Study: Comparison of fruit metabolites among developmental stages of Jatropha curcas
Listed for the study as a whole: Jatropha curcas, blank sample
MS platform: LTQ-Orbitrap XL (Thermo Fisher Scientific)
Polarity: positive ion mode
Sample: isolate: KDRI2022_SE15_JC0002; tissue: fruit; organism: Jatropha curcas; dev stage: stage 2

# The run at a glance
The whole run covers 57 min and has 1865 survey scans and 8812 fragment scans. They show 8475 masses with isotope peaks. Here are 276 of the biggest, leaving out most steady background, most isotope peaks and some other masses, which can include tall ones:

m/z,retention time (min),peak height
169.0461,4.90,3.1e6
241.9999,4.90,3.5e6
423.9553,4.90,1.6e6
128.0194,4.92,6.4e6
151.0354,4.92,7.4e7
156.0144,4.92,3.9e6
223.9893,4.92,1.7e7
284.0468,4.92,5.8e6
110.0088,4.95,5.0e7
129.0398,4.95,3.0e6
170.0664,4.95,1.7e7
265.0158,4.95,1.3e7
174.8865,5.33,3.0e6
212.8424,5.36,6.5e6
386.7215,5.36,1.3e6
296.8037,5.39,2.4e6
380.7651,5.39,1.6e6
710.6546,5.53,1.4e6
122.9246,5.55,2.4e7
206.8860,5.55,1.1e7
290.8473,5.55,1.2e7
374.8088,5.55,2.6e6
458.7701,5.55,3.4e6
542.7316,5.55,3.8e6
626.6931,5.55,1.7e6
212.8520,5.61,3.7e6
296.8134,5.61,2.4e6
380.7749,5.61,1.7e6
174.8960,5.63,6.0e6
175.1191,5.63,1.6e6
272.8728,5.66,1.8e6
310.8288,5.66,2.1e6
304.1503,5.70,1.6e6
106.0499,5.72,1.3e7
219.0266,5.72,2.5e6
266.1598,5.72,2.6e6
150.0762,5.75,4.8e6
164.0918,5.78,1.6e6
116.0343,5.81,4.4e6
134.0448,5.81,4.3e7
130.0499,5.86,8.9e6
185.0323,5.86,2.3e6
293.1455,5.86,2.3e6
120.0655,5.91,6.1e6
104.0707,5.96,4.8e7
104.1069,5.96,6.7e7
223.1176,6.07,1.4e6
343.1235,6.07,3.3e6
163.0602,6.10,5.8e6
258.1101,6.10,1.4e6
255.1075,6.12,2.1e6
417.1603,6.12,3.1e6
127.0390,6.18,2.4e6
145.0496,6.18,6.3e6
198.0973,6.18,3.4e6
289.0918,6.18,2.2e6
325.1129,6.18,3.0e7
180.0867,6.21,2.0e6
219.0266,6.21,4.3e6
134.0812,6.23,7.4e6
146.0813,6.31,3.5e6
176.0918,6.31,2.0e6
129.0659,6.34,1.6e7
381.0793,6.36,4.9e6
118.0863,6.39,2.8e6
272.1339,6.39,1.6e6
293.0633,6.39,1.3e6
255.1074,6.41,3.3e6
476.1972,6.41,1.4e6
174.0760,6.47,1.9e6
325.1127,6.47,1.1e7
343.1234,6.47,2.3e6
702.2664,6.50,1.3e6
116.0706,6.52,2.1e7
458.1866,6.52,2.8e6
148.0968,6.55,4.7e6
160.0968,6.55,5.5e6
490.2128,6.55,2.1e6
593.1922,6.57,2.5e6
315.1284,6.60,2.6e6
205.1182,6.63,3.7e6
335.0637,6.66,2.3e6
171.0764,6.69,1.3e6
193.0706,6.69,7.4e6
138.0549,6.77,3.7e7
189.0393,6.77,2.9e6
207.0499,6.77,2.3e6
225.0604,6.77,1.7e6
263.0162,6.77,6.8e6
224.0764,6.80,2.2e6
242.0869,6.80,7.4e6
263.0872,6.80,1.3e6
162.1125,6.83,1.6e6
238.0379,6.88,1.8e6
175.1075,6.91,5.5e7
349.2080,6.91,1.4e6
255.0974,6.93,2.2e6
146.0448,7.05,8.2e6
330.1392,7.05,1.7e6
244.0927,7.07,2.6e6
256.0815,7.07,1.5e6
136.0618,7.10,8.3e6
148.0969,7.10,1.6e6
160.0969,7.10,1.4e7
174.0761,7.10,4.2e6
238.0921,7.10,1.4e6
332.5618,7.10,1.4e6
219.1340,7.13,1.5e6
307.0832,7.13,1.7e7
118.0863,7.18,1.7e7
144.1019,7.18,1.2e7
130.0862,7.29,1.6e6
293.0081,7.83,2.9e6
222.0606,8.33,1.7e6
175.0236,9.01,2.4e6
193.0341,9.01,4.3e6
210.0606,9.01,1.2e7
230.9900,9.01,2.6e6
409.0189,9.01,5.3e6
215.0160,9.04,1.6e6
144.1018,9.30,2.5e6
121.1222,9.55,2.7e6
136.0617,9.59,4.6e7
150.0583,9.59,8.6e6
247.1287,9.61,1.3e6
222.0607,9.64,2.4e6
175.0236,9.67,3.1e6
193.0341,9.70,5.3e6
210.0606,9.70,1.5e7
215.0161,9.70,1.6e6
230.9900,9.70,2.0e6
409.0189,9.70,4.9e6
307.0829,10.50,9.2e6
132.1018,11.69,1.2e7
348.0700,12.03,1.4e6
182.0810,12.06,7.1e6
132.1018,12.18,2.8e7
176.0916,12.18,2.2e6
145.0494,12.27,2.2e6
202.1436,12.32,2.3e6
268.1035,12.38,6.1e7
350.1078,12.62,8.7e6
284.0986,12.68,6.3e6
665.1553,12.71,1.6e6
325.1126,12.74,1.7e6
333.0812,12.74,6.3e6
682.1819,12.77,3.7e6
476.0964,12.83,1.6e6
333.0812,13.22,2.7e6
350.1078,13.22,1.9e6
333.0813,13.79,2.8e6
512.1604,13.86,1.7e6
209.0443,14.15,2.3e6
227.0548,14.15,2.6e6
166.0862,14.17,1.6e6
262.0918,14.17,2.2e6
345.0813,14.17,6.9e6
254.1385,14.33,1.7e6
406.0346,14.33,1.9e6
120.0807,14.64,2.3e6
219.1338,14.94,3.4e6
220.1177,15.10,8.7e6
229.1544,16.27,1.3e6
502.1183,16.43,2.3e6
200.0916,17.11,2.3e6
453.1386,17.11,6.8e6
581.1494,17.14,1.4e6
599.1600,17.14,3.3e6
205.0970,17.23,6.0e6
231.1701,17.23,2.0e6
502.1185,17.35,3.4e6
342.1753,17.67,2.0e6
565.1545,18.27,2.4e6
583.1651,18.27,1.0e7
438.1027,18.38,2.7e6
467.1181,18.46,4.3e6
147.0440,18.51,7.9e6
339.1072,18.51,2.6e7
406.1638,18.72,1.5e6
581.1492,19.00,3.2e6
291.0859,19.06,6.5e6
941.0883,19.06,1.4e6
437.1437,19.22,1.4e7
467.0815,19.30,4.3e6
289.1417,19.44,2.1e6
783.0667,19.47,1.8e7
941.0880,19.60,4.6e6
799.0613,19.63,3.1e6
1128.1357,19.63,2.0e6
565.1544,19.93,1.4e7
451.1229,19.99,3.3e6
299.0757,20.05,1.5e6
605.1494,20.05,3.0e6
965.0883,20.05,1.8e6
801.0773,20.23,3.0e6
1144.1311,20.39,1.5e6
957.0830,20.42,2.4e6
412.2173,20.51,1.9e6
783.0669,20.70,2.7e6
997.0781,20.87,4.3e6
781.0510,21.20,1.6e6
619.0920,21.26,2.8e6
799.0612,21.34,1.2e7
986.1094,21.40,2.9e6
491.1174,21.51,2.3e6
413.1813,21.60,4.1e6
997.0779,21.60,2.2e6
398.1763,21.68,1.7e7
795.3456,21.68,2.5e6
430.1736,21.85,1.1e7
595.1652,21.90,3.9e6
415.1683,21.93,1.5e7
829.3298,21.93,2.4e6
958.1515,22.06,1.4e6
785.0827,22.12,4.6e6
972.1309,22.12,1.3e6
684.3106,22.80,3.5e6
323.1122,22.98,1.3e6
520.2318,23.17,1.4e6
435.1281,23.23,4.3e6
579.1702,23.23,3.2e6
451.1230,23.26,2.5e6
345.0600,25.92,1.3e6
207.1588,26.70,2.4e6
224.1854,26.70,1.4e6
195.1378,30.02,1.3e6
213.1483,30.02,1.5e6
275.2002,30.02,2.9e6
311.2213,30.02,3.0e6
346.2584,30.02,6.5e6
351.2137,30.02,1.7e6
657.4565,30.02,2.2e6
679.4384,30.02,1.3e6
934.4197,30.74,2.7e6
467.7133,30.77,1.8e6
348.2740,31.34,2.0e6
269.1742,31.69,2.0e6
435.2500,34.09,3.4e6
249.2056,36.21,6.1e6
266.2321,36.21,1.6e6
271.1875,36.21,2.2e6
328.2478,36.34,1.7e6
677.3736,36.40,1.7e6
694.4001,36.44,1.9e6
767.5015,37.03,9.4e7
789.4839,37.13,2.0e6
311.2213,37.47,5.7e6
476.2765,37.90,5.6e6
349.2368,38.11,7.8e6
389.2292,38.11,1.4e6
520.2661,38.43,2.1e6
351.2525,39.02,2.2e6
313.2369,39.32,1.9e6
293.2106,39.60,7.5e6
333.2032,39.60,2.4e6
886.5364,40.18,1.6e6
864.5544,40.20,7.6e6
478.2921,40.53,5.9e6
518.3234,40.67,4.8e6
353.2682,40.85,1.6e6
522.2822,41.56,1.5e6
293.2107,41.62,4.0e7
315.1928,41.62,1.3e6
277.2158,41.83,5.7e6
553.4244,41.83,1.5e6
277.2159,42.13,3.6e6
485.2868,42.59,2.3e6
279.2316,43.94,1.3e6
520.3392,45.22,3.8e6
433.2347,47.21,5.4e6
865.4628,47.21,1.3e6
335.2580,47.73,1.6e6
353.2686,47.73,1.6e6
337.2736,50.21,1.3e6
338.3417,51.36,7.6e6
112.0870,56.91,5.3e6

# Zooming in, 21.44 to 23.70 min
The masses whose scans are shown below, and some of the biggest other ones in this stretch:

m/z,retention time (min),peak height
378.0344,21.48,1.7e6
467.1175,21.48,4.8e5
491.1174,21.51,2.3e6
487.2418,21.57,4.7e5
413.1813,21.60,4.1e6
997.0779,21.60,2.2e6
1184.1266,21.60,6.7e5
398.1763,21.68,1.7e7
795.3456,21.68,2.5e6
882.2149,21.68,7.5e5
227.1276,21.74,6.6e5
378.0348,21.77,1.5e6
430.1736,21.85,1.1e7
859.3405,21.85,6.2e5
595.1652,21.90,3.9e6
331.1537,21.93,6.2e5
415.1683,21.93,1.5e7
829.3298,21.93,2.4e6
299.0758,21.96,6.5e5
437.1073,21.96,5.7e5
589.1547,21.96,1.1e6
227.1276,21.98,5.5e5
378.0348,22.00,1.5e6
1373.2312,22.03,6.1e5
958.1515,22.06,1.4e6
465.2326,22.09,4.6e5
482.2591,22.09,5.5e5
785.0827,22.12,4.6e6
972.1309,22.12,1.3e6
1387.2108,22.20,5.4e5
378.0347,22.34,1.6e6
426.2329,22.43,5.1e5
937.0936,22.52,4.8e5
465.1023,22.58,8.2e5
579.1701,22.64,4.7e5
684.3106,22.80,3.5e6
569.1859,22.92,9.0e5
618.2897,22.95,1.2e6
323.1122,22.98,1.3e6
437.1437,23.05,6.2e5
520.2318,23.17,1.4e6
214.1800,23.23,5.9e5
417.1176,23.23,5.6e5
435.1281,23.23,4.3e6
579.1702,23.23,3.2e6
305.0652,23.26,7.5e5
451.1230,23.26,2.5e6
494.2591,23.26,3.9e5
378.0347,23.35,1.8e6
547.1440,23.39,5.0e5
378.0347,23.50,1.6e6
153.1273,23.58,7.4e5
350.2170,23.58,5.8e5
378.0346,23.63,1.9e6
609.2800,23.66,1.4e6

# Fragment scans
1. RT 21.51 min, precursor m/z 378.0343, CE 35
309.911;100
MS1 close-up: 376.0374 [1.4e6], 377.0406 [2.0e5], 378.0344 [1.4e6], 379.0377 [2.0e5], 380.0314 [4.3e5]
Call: Reads as inorganic or metal-containing ion. A better scan would help confirm this. Estimated probability 0.78.

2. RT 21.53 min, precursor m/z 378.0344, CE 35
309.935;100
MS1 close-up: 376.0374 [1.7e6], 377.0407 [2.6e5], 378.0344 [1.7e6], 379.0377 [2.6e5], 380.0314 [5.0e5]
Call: Reads as inorganic or metal-containing ion. A better scan would help confirm this. Estimated probability 0.78.

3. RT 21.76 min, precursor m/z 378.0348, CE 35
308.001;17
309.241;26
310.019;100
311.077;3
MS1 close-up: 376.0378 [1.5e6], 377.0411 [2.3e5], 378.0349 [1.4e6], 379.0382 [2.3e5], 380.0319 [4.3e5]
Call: Reads as inorganic or metal-containing ion. A better scan would help confirm this. Estimated probability 0.78.

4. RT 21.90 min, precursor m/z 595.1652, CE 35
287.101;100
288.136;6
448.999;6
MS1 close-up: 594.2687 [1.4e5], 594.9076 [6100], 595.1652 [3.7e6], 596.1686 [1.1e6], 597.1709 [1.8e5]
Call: Tentative composition C27H31O15+. A better scan would help confirm this. Much of the strong signal is not assigned to this ion.

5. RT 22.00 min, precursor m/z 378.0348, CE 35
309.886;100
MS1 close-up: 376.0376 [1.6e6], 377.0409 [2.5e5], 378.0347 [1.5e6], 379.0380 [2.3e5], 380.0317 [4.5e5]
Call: Reads as inorganic or metal-containing ion. A better scan would help confirm this. Estimated probability 0.78.

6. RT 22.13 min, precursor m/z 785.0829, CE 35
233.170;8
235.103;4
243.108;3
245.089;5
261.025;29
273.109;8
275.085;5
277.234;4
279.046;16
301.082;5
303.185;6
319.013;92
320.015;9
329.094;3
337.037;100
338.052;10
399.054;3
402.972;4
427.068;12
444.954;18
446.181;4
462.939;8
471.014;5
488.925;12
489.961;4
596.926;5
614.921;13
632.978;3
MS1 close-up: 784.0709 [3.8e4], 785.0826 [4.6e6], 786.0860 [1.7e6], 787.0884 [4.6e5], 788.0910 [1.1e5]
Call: Tentative composition C34H25O22+. A better scan would help confirm this. Estimated probability 0.80.
Peaks: 261.025 = C9H9O9+

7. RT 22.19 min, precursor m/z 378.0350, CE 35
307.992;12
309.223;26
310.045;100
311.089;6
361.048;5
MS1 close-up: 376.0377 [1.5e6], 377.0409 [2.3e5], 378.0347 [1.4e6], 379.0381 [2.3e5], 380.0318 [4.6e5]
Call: Reads as inorganic or metal-containing ion. A better scan would help confirm this. Estimated probability 0.78.

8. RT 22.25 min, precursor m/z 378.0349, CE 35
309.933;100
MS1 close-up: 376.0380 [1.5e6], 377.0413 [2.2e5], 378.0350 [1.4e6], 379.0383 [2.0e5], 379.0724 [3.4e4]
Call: Reads as inorganic or metal-containing ion. A better scan would help confirm this. Estimated probability 0.78.

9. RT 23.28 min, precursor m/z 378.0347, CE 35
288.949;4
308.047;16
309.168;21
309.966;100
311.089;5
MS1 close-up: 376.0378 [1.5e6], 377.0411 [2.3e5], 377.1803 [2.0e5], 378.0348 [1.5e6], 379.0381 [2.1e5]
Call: Reads as inorganic or metal-containing ion. A better scan would help confirm this. Estimated probability 0.78.

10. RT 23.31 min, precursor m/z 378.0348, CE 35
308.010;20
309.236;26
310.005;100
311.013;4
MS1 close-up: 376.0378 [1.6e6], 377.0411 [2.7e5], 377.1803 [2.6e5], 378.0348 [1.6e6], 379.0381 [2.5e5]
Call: Reads as inorganic or metal-containing ion. A better scan would help confirm this. Estimated probability 0.78.

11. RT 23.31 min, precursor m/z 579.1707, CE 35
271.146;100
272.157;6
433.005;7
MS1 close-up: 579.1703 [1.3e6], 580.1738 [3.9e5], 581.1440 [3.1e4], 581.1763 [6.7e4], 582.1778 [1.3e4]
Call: Tentative composition C27H31O14+. A better scan would help confirm this. Estimated probability 0.88.
Peaks: 271.146 = C21H19+
Structure candidates, most likely first: Rhoifolin, CC1OC(OC2C(Oc3cc(O)c4c(=O)cc(-c5ccc(O)cc5)oc4c3)OC(CO)C(O)C2O)C(O)C(O)C1O as [M+H]+: 0.21; pelargonidin-3-O-rutinoside, CC1OC(OCC2OC(Oc3cc4c(O)cc(O)cc4[o+]c3-c3ccc(O)cc3)C(O)C(O)C2O)C(O)C(O)C1O as [M]+: 0.04; none of these: 0.75

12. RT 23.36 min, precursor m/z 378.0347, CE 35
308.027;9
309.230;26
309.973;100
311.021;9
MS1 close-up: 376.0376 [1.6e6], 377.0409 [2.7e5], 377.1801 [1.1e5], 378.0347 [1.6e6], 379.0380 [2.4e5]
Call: Reads as inorganic or metal-containing ion. A better scan would help confirm this. Estimated probability 0.78.

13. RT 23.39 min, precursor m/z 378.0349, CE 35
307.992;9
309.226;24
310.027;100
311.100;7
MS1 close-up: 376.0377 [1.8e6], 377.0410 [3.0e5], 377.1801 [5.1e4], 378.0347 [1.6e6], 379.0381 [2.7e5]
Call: Reads as inorganic or metal-containing ion. A better scan would help confirm this. Estimated probability 0.78.

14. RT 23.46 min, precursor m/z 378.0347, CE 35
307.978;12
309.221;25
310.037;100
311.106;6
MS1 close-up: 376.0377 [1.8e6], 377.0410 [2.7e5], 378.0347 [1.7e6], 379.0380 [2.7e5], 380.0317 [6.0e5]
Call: Reads as inorganic or metal-containing ion. A better scan would help confirm this. Estimated probability 0.78.

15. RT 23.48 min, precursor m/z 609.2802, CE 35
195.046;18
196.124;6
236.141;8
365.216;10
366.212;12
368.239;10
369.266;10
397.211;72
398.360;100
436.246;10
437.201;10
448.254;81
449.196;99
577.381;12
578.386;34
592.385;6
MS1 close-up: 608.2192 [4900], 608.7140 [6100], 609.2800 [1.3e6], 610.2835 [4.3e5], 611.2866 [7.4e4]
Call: Tentative composition C33H41N2O9+. Estimated probability 0.52.
Peaks: 195.046 = C13H7O2+; 365.216 = C17H33O8+; 366.212 = C16H32NO8+; 368.239 = C27H30N+; 397.211 = C23H29N2O4+; 449.196 = C27H29O6+

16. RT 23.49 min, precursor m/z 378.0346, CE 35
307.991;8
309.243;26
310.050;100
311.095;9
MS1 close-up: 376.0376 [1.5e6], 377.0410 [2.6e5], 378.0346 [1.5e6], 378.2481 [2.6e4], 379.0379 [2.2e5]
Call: Reads as inorganic or metal-containing ion. A better scan would help confirm this. Estimated probability 0.78.

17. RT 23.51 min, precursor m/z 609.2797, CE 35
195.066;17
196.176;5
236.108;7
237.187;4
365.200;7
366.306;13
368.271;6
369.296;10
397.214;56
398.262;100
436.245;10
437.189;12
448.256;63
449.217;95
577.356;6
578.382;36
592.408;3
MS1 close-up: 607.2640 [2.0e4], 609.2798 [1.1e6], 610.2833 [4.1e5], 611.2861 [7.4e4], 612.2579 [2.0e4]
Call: Tentative composition C33H41N2O9+.

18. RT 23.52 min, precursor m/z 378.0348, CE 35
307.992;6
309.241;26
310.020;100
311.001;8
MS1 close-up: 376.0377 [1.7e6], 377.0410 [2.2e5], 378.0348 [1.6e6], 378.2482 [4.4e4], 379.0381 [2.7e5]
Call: Reads as inorganic or metal-containing ion. A better scan would help confirm this. Estimated probability 0.78.

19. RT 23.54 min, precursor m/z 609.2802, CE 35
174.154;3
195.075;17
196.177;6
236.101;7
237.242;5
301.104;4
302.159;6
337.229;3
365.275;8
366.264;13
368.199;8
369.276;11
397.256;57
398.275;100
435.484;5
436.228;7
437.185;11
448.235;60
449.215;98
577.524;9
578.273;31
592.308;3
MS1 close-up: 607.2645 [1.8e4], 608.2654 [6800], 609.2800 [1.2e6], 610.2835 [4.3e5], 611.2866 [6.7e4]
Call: Tentative composition C33H41N2O9+. A better scan would help confirm this.

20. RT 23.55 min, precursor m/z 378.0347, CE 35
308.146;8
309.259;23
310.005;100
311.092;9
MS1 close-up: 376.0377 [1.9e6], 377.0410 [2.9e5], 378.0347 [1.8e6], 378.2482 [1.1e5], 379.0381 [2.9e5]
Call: Reads as inorganic or metal-containing ion. A better scan would help confirm this. Estimated probability 0.78.

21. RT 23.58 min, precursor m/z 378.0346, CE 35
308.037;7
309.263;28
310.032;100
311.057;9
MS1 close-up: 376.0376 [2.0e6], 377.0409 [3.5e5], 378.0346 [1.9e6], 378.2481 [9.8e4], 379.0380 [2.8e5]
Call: Reads as inorganic or metal-containing ion. A better scan would help confirm this. Estimated probability 0.78.

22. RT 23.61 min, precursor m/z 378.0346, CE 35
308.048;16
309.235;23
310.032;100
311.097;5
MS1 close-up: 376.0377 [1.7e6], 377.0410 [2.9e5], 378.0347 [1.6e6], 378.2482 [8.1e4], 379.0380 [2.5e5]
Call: Reads as inorganic or metal-containing ion. A better scan would help confirm this. Estimated probability 0.78.

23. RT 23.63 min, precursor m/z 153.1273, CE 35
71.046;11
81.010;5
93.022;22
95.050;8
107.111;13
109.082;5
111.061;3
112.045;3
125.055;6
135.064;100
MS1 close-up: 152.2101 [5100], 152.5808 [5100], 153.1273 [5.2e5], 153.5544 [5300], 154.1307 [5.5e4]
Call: Tentative composition C10H17O+. Much of the strong signal is not assigned to this ion.

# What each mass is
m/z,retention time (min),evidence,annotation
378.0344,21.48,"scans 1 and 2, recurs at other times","probably an inorganic or metal-containing ion (perhaps background, or a peak's tail)"
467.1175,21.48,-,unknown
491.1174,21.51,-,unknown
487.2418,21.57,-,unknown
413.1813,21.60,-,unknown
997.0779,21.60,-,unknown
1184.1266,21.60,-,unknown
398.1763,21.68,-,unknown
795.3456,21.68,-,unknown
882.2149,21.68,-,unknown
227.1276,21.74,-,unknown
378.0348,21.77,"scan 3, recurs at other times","probably an inorganic or metal-containing ion (perhaps background, or a peak's tail)"
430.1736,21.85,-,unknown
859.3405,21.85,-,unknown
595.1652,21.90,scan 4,tentatively C27H31O15+ (the spectrum may be mixed)
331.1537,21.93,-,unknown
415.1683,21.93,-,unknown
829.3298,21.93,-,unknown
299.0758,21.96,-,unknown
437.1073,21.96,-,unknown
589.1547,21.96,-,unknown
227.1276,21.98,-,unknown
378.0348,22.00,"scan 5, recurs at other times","probably an inorganic or metal-containing ion (perhaps background, or a peak's tail)"
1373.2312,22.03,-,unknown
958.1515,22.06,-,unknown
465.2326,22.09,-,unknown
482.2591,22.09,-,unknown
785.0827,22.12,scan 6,tentatively C34H25O22+
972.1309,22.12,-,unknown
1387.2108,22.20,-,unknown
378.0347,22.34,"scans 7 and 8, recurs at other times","probably an inorganic or metal-containing ion (perhaps background, or a peak's tail)"
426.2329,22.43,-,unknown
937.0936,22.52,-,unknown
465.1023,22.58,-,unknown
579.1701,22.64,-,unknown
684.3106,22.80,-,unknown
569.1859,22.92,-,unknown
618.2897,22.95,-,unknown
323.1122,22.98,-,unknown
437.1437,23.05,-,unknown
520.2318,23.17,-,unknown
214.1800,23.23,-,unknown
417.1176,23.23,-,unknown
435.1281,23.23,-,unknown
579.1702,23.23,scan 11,tentatively C27H31O14+
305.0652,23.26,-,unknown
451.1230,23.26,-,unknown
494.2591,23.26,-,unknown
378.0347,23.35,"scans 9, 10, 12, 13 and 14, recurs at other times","probably an inorganic or metal-containing ion (perhaps background, or a peak's tail)"
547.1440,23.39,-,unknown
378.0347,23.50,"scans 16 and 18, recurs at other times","probably an inorganic or metal-containing ion (perhaps background, or a peak's tail)"
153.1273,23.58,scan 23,tentatively C10H17O+ (the spectrum may be mixed)
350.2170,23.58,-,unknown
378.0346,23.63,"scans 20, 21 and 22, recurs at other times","probably an inorganic or metal-containing ion (perhaps background, or a peak's tail)"
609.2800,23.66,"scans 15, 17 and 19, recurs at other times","tentatively C33H41N2O9+ (perhaps background, or a peak's tail)"